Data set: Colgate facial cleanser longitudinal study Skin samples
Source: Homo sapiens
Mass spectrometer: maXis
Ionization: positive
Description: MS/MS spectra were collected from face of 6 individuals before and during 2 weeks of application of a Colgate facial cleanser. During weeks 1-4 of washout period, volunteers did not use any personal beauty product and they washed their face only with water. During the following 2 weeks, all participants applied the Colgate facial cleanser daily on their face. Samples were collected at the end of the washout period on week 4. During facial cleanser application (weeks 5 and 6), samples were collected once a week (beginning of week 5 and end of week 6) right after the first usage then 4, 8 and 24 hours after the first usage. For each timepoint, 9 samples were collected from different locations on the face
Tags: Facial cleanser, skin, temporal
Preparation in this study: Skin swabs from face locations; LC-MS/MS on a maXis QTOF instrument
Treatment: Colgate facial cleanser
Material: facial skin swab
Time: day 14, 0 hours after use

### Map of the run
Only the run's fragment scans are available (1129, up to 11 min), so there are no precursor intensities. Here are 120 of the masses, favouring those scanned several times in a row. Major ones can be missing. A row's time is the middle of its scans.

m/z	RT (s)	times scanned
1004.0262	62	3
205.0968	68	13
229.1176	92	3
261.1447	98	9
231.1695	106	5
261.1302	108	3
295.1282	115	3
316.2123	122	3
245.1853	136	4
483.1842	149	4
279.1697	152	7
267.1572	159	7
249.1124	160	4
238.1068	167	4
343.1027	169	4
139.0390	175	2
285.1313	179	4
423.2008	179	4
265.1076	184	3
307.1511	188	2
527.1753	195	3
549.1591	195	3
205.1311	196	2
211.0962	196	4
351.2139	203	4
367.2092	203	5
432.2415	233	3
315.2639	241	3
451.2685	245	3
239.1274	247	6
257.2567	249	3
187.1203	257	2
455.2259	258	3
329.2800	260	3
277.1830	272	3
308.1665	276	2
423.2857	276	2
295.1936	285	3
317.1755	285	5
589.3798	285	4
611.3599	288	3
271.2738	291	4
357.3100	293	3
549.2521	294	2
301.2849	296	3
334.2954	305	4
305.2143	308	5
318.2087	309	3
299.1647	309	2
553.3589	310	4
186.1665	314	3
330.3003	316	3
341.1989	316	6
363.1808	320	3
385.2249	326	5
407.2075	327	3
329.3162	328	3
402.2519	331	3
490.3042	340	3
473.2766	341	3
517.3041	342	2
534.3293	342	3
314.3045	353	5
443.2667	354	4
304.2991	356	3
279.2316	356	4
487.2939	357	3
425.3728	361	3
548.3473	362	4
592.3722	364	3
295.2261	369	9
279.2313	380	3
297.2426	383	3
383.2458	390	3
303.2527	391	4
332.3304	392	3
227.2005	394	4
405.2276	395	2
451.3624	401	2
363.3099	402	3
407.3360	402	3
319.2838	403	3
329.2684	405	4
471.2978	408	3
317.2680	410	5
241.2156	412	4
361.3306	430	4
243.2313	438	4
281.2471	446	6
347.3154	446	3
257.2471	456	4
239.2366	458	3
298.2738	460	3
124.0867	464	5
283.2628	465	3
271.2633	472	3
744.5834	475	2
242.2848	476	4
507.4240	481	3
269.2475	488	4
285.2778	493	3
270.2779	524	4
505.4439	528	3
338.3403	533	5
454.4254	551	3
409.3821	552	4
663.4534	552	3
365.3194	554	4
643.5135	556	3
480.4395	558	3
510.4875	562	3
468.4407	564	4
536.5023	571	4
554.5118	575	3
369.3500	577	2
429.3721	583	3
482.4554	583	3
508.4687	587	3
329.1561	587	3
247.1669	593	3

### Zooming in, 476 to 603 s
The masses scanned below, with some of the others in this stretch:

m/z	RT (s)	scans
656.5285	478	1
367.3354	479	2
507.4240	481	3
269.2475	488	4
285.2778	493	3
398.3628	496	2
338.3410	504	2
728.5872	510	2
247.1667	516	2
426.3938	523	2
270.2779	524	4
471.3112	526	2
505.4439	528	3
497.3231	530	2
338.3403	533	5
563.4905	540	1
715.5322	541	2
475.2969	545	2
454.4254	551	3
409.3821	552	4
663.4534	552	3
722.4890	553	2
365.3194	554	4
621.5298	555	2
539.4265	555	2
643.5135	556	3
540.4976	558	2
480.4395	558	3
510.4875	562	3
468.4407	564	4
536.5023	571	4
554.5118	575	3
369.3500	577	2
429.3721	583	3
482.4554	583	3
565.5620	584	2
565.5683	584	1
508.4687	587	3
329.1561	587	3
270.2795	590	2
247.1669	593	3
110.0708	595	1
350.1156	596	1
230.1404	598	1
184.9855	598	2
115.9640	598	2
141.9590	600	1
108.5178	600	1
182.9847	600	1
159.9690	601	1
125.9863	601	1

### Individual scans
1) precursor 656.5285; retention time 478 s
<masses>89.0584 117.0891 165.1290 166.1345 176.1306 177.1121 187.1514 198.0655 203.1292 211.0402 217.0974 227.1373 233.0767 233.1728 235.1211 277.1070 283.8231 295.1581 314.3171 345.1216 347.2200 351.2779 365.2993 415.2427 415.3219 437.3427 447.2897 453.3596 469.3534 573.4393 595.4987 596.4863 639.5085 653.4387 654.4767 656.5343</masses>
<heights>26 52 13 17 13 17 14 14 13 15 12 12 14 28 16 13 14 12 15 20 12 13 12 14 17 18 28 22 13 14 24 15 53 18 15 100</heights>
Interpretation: Best ion formula, uncertain: C34H74NO10+. The call may need more than this one scan.

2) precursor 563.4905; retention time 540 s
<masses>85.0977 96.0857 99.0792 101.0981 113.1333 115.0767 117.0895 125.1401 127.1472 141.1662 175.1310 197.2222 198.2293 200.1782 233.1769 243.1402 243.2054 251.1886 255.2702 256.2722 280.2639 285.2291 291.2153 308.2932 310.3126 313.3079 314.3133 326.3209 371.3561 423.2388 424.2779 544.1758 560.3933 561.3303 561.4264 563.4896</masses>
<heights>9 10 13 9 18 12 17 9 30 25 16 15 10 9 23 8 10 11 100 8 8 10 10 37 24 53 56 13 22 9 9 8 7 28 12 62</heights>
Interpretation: Best ion formula, uncertain: C32H67O7+. This scan alone may not settle the call.

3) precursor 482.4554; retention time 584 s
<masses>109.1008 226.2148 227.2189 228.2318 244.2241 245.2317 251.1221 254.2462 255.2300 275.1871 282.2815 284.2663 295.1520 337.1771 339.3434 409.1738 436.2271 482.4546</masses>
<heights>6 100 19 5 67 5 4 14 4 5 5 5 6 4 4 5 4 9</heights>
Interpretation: Ion C30H60NO3+, likely [M+H]+ of C30H59NO3; structure open. Confidence 0.89. Likely class: Fatty Acyls. This scan alone may not settle the call.

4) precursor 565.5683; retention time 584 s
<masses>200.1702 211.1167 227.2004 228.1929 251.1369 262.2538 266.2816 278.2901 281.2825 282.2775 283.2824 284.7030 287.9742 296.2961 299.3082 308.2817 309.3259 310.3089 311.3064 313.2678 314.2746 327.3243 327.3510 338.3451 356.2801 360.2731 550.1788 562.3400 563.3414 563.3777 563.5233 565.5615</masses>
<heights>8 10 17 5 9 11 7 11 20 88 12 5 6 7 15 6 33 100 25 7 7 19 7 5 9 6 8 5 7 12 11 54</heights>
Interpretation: [M+H]+ of C36H72N2O2; a weak lead is N-[2-(hexadecanoylamino)ethyl]octadecanamide, CCCCCCCCCCCCCCCCCC(=O)NCCNC(=O)CCCCCCCCCCCCCCC or something close to it. This scan alone may not settle the call. Confidence 0.67.

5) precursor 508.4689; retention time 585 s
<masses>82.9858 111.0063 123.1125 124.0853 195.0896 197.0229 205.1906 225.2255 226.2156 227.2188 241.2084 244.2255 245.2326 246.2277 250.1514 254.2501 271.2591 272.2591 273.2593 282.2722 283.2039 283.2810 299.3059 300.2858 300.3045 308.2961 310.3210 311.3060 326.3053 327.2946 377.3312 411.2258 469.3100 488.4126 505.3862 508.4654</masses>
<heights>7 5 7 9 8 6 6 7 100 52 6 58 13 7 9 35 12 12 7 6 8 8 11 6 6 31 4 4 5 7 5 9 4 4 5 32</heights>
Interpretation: Peaks explained: 308.2961 C20H38NO+, 273.2593 C20H33+, 272.2591 C16H34NO2+, 244.2255 C14H30NO2+, 226.2156 C14H28NO+, 111.0063 C5H3O3+. Tentatively the lipid Cer 32:2;O2 (C32H61NO3, [M+H]+). Confidence 0.58.

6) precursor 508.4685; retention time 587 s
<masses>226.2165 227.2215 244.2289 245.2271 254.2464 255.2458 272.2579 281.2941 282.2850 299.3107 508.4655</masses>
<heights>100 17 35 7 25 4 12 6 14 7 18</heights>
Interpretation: Best ion formula, uncertain: C32H62NO3+. This scan alone may not settle the call. Confidence 0.74.

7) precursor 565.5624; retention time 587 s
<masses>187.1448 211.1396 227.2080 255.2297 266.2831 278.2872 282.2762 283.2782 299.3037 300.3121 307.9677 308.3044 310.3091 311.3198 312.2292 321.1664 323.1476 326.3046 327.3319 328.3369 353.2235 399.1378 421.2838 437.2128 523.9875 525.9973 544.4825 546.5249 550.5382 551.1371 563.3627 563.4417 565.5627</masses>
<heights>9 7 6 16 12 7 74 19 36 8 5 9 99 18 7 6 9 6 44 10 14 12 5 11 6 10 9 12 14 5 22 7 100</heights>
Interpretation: Ion formula C36H73N2O2+; adduct and structure open. This scan alone may not settle the call.

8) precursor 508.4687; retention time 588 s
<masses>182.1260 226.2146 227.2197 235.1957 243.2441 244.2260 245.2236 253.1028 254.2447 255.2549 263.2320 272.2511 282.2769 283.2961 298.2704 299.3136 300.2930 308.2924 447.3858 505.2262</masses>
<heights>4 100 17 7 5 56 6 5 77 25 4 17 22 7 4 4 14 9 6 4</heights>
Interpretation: Best ion formula, uncertain: C32H62NO3+. This scan alone may not settle the call. Confidence 0.82.

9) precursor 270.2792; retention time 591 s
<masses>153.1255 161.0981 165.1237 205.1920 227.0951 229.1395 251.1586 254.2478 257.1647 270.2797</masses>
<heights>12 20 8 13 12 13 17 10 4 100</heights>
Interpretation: Best ion formula, uncertain: C17H36NO+. This scan alone may not settle the call.

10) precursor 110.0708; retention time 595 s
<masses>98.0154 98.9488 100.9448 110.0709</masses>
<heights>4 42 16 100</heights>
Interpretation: Ion C5H8N3+, likely [M+H]+ of C5H7N3; structure open.

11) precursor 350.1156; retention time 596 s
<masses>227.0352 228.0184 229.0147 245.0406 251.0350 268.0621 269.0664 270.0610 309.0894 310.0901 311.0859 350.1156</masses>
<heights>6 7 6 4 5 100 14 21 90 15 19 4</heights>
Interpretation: Best ion formula, uncertain: C19H17ClN5+. Another ion of the same compound would help confirm this. Confidence 0.60.

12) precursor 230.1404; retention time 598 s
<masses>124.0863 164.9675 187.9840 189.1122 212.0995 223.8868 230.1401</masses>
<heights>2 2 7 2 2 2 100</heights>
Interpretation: Best ion formula, uncertain: C12H16N5+. Another ion of the same compound would help confirm this.

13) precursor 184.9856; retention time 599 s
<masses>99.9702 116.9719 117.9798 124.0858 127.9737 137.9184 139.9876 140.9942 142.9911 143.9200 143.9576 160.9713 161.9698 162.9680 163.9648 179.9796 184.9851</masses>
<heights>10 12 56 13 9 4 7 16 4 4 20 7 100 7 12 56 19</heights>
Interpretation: Likely inorganic or metal-containing ion. Confidence 0.80.

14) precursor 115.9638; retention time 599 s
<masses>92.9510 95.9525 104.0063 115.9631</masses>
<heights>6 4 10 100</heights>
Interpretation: Likely inorganic or metal-containing ion. This scan alone may not settle the call. Confidence 0.64.

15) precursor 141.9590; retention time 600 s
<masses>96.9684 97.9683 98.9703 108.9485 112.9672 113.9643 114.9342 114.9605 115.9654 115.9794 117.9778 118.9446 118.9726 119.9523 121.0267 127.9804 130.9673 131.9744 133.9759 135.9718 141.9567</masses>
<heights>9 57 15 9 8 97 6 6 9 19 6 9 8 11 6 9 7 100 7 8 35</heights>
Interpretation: Likely inorganic or metal-containing ion. Confidence 0.80.

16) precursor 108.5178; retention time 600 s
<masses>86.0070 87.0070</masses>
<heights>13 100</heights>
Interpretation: Likely inorganic or metal-containing ion. This scan alone may not settle the call. Confidence 0.67.

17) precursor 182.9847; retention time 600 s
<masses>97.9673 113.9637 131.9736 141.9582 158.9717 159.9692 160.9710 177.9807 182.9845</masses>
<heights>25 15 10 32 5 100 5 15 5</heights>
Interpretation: Likely inorganic or metal-containing ion. Confidence 0.80.

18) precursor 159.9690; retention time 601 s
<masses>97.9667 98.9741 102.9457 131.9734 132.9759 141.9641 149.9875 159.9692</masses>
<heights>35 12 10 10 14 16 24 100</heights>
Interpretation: Likely inorganic or metal-containing ion. Confidence 0.80.

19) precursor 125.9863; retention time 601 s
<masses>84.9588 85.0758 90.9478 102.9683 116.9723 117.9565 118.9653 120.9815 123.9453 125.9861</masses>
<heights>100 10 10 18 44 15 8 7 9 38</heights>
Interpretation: Likely inorganic or metal-containing ion. Confidence 0.80.

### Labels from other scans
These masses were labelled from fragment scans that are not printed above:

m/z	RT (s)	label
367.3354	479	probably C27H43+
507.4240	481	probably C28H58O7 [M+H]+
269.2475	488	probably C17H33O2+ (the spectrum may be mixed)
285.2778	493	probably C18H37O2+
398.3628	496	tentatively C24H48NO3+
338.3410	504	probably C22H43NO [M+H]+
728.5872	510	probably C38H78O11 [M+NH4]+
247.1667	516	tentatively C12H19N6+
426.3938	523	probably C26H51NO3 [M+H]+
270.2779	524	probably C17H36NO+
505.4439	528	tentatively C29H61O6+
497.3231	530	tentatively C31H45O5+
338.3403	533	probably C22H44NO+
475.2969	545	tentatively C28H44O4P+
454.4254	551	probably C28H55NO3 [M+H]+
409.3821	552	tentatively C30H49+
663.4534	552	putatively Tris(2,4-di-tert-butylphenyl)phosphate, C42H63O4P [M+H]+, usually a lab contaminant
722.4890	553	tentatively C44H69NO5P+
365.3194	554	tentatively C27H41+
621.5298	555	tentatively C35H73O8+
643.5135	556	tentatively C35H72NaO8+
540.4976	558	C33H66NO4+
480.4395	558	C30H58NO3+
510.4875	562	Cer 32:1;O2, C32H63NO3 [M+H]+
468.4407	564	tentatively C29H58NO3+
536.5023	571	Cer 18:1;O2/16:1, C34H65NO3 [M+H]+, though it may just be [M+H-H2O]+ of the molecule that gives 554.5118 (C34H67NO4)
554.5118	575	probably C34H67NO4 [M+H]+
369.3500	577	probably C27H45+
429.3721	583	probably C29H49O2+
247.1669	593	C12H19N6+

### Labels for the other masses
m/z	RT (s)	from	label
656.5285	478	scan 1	tentatively C34H74NO10+
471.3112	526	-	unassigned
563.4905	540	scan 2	tentatively C32H67O7+
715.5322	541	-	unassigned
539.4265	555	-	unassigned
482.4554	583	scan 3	probably C30H59NO3 [M+H]+
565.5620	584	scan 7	probably C36H73N2O2+
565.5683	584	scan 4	tentatively N-[2-(hexadecanoylamino)ethyl]octadecanamide or an isomer, C36H72N2O2 [M+H]+, usually a lab contaminant
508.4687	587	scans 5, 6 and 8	tentatively Cer 32:2;O2, C32H61NO3 [M+H]+
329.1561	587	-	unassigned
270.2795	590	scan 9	tentatively C17H36NO+
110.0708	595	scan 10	probably C5H7N3 [M+H]+
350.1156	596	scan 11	tentatively C19H17ClN5+
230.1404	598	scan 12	tentatively C12H16N5+
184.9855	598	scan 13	probably an inorganic or metal-containing ion
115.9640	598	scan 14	probably an inorganic or metal-containing ion
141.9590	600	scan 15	probably an inorganic or metal-containing ion
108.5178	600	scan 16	probably an inorganic or metal-containing ion
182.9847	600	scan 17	probably an inorganic or metal-containing ion
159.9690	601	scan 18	probably an inorganic or metal-containing ion
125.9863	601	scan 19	probably an inorganic or metal-containing ion